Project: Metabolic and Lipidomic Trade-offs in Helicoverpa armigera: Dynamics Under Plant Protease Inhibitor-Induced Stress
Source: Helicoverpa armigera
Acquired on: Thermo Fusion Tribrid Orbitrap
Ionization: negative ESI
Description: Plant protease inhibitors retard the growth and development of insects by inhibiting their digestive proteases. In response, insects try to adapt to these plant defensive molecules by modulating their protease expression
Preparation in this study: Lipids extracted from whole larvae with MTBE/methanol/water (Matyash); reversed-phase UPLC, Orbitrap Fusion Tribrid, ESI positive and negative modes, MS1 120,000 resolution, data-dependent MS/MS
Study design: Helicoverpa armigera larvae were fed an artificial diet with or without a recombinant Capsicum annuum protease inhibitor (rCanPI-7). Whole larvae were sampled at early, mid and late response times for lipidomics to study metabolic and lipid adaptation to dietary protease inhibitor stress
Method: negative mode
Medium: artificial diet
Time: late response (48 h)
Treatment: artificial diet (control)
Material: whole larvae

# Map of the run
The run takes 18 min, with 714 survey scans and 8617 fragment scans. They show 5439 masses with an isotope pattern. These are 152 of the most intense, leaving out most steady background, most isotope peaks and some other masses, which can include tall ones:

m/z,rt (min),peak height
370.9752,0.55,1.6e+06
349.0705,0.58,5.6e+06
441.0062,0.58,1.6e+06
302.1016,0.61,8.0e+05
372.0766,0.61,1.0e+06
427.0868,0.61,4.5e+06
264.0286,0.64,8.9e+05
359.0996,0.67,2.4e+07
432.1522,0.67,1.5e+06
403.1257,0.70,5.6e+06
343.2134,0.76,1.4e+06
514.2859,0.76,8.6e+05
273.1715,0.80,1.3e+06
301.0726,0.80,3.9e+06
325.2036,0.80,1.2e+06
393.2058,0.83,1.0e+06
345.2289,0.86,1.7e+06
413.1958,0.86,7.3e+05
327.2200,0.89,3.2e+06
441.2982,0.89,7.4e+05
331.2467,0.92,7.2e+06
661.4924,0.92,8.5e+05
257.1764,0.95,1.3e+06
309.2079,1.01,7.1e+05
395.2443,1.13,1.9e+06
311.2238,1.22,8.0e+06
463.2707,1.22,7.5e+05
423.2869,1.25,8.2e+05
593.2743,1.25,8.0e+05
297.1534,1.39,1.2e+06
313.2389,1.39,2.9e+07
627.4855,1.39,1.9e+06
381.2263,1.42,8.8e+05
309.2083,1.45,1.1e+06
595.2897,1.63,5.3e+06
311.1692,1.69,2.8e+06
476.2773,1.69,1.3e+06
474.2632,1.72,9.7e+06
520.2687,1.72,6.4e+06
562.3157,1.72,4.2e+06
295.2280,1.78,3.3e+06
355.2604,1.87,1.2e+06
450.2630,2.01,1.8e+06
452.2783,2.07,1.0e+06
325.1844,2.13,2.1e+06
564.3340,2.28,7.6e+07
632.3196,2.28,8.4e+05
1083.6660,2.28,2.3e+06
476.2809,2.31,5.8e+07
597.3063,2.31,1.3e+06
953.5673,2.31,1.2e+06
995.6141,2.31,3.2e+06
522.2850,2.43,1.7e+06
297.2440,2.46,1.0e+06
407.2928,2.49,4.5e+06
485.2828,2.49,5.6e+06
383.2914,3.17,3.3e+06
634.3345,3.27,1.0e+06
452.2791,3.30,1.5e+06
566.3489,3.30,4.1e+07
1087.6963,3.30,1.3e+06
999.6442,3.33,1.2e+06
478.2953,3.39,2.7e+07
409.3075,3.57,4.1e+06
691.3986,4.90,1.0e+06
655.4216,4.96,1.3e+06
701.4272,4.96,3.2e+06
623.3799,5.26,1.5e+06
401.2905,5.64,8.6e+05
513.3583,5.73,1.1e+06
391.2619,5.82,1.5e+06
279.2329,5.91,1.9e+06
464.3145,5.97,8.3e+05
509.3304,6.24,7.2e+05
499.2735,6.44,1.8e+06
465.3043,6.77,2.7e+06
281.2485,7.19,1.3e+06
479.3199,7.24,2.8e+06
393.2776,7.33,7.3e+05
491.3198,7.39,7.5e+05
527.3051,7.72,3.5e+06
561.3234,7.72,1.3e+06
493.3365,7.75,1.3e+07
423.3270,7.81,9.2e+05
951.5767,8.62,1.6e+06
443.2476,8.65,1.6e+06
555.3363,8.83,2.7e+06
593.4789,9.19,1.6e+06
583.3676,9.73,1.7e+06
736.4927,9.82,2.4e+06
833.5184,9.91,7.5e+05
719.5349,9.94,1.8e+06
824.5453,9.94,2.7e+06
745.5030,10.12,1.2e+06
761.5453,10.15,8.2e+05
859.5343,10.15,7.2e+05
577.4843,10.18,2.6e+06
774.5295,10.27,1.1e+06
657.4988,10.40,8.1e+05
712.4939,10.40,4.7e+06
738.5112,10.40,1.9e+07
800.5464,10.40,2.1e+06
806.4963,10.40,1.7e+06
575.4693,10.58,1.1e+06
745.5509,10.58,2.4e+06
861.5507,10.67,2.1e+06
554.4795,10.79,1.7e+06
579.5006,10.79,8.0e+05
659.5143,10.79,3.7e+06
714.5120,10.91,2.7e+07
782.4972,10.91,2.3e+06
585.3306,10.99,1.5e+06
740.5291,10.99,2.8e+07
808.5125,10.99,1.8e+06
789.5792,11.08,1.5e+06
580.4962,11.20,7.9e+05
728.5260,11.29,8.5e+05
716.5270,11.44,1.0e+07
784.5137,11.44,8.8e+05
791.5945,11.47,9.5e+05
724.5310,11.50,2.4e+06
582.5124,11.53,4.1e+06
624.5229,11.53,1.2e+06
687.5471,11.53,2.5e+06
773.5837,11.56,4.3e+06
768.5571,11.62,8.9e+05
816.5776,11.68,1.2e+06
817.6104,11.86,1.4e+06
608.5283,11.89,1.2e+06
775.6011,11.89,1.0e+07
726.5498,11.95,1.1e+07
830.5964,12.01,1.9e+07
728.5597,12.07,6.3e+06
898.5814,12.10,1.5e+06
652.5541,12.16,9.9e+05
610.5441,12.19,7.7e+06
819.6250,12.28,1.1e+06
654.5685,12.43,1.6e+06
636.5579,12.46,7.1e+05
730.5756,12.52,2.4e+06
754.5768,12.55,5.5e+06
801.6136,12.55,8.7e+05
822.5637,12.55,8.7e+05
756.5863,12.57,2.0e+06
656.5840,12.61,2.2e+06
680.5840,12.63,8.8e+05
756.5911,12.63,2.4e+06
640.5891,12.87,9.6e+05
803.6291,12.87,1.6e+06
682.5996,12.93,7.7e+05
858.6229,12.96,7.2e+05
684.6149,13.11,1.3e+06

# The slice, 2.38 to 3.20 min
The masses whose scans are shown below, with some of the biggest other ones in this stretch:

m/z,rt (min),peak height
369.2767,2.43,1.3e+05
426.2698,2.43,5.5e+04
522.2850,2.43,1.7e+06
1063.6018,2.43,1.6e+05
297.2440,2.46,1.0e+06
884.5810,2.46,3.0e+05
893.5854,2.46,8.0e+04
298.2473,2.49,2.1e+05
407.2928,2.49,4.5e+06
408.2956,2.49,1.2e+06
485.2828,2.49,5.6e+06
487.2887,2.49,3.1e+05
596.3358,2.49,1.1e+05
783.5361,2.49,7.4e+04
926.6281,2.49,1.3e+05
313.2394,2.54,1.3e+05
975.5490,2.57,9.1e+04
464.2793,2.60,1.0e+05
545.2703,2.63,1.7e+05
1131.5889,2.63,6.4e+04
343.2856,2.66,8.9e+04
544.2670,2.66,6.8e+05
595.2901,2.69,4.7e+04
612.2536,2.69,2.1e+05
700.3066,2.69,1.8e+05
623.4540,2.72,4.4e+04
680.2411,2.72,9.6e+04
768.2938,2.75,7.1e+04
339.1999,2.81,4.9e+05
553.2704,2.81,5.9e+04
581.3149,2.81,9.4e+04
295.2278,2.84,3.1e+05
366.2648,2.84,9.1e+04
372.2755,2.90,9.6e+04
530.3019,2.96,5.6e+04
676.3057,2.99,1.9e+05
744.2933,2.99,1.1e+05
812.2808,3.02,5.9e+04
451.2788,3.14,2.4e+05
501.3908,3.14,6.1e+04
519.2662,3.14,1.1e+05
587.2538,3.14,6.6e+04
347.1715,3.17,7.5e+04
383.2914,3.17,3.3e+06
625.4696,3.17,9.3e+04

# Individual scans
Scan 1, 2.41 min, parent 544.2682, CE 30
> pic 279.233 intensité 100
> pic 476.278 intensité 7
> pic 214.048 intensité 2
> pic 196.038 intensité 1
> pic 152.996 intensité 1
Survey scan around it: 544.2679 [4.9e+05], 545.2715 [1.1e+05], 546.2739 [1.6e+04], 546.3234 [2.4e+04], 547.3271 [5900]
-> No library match. Tentative formulas, best first: C26H43NO9P-, score 0.79. Top candidate: [M-H]- of C26H44NO9P.

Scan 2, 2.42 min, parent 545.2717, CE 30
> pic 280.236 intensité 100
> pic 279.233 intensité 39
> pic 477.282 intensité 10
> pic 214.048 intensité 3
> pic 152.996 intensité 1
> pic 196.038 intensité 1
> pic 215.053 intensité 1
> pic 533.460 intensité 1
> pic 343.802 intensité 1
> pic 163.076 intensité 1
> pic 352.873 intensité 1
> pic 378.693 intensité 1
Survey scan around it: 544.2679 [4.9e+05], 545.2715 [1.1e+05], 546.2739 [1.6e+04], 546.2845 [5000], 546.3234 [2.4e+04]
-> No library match. Formula: undetermined.

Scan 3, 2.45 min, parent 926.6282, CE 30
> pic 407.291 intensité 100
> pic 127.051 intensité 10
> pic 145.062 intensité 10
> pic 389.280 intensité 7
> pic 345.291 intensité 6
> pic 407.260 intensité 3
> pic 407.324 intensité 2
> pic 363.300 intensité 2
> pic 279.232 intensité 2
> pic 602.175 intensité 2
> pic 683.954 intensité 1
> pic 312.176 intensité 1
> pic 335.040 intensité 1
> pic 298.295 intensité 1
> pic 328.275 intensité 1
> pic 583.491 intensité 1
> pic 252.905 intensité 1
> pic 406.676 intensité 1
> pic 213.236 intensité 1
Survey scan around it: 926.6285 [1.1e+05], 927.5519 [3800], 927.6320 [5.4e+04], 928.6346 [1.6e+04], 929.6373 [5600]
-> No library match. Formula: undetermined.

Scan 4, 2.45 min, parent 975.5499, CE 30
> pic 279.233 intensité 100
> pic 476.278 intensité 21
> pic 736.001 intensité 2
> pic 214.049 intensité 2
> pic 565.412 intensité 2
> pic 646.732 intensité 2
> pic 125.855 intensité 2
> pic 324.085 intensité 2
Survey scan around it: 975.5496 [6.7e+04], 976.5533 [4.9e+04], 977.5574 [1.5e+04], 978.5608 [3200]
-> Best ion formula, uncertain: C46H86N2NaO14P2-. Another ion of the same compound would help confirm this.
Peak formulas, by exact mass: 279.233 C18H31O2-

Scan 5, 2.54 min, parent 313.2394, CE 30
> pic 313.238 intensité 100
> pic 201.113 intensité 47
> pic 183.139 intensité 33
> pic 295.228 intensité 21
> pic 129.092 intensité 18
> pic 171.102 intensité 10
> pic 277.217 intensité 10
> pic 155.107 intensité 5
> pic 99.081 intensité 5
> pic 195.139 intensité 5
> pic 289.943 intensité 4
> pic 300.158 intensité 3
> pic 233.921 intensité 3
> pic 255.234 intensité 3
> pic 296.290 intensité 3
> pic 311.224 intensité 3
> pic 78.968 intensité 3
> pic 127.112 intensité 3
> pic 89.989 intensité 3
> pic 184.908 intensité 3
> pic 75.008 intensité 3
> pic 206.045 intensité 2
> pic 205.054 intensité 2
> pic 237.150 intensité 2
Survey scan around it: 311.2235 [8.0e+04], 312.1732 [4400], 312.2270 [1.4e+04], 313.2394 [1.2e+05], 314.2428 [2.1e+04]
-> C18H33O4-; most likely C18H34O4 as [M-H]-. No structure assigned.
Peak formulas, by exact mass: 75.008 C2H3O3- | 99.081 C6H11O- | 127.112 C8H15O- | 129.092 C7H13O2- | 155.107 C9H15O2- | 171.102 C9H15O3- | 183.139 C11H19O2- | 195.139 C12H19O2- | 201.113 C10H17O4- | 255.234 C16H31O2- (loss of C2H2O2) | 277.217 C18H29O2- (loss of 2 H2O) | 295.228 C18H31O3- (loss of H2O) | 313.238 precursor

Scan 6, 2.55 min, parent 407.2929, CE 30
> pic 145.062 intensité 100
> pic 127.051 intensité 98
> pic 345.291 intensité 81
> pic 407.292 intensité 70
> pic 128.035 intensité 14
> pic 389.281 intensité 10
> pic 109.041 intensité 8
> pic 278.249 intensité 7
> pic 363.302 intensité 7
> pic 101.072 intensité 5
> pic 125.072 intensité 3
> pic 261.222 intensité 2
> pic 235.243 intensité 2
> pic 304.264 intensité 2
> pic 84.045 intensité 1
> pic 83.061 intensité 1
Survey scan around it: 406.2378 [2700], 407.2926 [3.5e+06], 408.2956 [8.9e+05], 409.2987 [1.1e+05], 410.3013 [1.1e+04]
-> Ion formula C23H39N2O4-; adduct and structure open. Class: Carboxylic acids and derivatives.
Peak formulas, by exact mass: 101.072 C4H9N2O- | 109.041 C5H5N2O- | 127.051 C5H7N2O2- | 128.035 C5H6NO3- | 145.062 C5H9N2O3- | 278.249 C18H32NO- | 345.291 C22H37N2O- (loss of CH2O3) | 363.302 C22H39N2O2- (loss of CO2) | 389.281 C23H37N2O3- (loss of H2O) | 407.292 precursor

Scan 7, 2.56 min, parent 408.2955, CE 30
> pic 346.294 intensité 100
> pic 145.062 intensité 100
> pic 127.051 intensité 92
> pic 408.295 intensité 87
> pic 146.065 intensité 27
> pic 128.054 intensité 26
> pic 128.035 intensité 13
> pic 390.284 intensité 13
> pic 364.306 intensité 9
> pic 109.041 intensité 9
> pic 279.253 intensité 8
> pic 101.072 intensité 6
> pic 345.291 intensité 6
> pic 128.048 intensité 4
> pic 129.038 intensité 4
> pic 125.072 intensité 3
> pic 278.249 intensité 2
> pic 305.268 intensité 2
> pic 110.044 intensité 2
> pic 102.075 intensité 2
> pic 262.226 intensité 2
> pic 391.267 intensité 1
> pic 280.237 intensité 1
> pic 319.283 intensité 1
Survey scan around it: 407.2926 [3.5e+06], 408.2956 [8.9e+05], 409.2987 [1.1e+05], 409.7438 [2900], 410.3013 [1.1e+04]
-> Ion formula C23H39N2O4-; adduct and structure open. The selected precursor is its M+1 isotope peak.

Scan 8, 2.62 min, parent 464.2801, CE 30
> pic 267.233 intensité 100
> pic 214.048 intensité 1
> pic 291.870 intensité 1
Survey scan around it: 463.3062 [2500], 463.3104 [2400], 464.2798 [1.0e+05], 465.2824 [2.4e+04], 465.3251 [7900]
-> Likely the lipid LPE 17:1 (C22H44NO7P, [M-H]-).
Peak formulas, by exact mass: 267.233 C17H31O2-

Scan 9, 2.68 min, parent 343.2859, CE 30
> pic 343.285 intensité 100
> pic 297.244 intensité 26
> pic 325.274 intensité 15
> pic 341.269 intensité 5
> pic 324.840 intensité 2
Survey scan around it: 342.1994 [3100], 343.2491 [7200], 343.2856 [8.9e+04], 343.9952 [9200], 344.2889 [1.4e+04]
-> C20H39O4-; most likely C20H40O4 as [M-H]-. No structure assigned.
Ranked candidates for C20H40O4 [M-H]-: 7% 9-ethoxy-10-hydroxyoctadecanoic acid, CCCCCCCCC(O)C(CCCCCCCC(=O)O)OCC | 5% ethyl 10,18-dihydroxyoctadecanoate, CCOC(=O)CCCCCCCCC(O)CCCCCCCCO | 4% CC(O)C(O)CCCCCCCCCCCCCCCCC(=O)O (in silico) | 3% CCCCCCCCC(OCC)C(O)CCCCCCCC(=O)O (in silico) | 81% none of these
Peak formulas, by exact mass: 297.244 C18H33O3- (loss of C2H6O) | 325.274 C20H37O3- (loss of H2O) | 343.285 precursor

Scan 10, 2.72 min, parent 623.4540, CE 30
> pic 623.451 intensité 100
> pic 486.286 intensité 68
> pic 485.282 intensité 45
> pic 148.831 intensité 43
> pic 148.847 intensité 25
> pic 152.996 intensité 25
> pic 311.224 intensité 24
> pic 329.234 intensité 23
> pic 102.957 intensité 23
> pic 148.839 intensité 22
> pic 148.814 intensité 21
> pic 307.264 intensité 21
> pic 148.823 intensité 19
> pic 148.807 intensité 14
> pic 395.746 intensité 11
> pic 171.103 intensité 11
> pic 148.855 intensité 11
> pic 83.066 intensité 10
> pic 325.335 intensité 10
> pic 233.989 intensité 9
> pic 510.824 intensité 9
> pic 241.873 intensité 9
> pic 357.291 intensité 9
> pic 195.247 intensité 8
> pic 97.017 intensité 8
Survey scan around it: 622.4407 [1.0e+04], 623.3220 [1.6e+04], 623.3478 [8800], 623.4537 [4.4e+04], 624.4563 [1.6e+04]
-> Ion formula C36H63O8-; adduct and structure open. Another ion of the same compound would help confirm this. Much of the strong signal is not assigned to this ion.

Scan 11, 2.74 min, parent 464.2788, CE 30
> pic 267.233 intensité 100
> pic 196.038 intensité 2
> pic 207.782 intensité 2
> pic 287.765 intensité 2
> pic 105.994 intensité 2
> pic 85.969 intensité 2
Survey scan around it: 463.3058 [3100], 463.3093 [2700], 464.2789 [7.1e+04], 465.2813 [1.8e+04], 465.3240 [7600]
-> lysophosphatidylethanolamine; LPE 17:1; C22H44NO7P; [M-H]-.
Peak formulas, by exact mass: 267.233 C17H31O2-

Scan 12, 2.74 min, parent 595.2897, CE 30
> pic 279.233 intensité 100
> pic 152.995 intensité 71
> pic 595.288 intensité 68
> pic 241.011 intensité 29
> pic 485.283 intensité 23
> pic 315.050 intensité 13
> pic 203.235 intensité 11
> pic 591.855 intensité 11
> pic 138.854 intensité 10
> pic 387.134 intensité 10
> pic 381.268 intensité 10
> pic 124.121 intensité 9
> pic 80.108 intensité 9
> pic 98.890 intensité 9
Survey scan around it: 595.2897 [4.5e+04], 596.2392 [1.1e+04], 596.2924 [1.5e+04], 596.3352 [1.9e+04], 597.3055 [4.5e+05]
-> LPI 18:2, C27H49O12P, [M-H]-; lysophosphatidylinositol by its class-specific fragments. Double-bond position and branching are not determined.
Peak formulas, by exact mass: 152.995 C3H6O5P- | 241.011 C6H10O8P- | 279.233 C18H31O2- | 595.288 precursor

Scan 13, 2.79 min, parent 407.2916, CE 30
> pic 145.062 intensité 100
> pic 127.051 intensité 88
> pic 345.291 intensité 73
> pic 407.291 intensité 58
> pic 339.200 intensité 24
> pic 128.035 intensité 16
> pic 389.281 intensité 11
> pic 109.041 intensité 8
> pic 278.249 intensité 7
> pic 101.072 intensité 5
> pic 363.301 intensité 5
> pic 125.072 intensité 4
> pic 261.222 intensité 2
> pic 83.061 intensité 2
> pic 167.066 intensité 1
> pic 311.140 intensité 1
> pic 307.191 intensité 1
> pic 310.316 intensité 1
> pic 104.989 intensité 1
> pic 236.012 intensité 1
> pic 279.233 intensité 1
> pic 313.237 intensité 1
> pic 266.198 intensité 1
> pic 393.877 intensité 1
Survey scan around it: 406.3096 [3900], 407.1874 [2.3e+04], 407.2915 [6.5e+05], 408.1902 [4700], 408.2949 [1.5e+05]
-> C23H39N2O4-; most likely C23H40N2O4 as [M-H]-. No structure assigned.
Peak formulas, by exact mass: 101.072 C4H9N2O- | 109.041 C5H5N2O- | 125.072 C6H9N2O- | 127.051 C5H7N2O2- | 128.035 C5H6NO3- | 145.062 C5H9N2O3- | 278.249 C18H32NO- | 345.291 C22H37N2O- (loss of CH2O3) | 363.301 C22H39N2O2- (loss of CO2) | 389.281 C23H37N2O3- (loss of H2O) | 407.291 precursor

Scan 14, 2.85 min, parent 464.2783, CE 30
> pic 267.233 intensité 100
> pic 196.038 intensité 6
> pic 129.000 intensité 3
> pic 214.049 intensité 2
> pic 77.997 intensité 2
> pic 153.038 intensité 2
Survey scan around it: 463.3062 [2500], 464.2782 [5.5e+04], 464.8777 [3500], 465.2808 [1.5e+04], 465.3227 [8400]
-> Lipid: LPE 17:1 (C22H44NO7P, [M-H]-). The chain is known only by its carbons and double bonds.
Peak formulas, by exact mass: 196.038 C5H11NO5P- | 267.233 C17H31O2-

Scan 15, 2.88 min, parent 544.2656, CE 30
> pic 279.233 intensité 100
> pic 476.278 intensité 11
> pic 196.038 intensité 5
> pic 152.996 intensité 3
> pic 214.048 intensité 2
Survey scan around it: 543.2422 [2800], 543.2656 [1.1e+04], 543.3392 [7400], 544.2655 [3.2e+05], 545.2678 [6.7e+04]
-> Likely the lipid LPE 18:2 (C23H44NO7P, [M-H+HCOONa]-). Another ion of the same compound would help confirm this.
Peak formulas, by exact mass: 279.233 C18H31O2-

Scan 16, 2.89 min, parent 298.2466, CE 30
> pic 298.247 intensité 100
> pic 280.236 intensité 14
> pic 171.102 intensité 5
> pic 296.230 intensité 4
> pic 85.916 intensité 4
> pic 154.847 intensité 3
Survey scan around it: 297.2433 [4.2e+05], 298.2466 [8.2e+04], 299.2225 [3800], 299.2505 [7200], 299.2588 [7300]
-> Ion formula C18H33O3-; adduct and structure open. The selected precursor is its M+1 isotope peak.

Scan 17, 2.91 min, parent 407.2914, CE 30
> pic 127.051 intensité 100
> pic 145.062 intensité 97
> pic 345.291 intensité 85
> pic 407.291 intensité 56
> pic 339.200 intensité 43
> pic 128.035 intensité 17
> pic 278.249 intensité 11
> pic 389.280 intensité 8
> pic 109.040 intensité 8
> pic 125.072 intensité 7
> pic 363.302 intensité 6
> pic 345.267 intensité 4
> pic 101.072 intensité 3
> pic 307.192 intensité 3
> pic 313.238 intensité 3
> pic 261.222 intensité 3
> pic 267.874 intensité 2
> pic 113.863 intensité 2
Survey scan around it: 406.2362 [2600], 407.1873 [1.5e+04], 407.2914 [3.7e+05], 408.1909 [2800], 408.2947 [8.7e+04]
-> C23H39N2O4-; most likely C23H40N2O4 as [M-H]-. No structure assigned. Class: Carboxylic acids and derivatives.
Peak formulas, by exact mass: 109.040 C5H5N2O- | 125.072 C6H9N2O- | 127.051 C5H7N2O2- | 128.035 C5H6NO3- | 145.062 C5H9N2O3- | 278.249 C18H32NO- | 345.291 C22H37N2O- (loss of CH2O3) | 363.302 C22H39N2O2- (loss of CO2) | 389.280 C23H37N2O3- (loss of H2O) | 407.291 precursor

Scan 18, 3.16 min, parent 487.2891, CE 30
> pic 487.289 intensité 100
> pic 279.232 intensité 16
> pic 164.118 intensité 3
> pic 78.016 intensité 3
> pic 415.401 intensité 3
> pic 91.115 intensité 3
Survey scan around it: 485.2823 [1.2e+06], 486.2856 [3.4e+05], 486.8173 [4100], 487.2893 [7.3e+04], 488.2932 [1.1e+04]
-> Best ion formula, uncertain: C25H43O9-. This scan alone may not settle the call.
Peak formulas, by exact mass: 279.232 C18H31O2- | 487.289 precursor

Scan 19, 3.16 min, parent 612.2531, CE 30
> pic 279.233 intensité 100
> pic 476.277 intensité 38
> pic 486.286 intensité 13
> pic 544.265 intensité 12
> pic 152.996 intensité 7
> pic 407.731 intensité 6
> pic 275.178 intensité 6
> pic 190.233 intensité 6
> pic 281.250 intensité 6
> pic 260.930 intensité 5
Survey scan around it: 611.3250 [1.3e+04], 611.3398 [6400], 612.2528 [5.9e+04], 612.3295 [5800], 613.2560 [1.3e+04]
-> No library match. Tentative formulas, best first: C22H48NO14P2-, score 0.11.

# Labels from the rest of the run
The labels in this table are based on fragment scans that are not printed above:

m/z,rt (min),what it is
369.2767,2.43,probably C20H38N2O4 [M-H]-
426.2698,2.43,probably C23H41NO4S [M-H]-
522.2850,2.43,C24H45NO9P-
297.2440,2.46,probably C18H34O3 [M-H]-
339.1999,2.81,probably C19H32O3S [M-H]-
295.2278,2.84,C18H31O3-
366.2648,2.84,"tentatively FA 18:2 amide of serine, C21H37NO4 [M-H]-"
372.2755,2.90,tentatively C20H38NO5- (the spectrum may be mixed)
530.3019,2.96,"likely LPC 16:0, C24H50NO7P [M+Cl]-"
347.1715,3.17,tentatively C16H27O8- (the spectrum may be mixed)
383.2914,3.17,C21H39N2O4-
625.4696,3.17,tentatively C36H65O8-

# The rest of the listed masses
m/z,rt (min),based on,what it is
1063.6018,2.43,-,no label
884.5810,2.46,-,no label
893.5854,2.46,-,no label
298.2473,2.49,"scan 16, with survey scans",probably an isotope peak of 297.2440
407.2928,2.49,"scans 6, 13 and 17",probably C23H40N2O4 [M-H]-
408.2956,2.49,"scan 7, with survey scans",probably an isotope peak of 407.2928
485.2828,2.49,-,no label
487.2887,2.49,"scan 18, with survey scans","probably an isotope peak of 485.2828, and not the ion that its scan alone suggests"
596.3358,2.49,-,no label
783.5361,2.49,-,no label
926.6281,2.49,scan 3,no label
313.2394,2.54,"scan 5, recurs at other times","probably C18H34O4 [M-H]- (perhaps background, or a peak's tail)"
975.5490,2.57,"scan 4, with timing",probably [2M+Na-2H]- of the molecule that gives 544.2670 (likely LPE 18:2)
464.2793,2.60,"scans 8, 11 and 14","likely LPE 17:1, C22H44NO7P [M-H]-, often an added standard"
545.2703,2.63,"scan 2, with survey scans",probably an isotope peak of 544.2670
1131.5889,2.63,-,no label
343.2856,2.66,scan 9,probably C20H40O4 [M-H]-
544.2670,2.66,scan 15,"likely LPE 18:2, C23H44NO7P [M-H+HCOONa]-"
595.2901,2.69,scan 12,"LPI 18:2, C27H49O12P [M-H]-"
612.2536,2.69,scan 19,no label
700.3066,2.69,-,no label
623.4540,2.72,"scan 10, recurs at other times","probably C36H63O8- (the spectrum may be mixed) (perhaps background, or a peak's tail)"
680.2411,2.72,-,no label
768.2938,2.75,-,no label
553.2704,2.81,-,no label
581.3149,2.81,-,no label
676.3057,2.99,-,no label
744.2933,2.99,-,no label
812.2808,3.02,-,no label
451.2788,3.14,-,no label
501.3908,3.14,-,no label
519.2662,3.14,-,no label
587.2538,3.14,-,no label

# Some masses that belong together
- At 2.66 min, 2 masses probably come from one molecule, likely LPE 18:2 (C23H44NO7P): 544.2670 [M-H+HCOONa]- and 975.5490 [2M+Na-2H]-.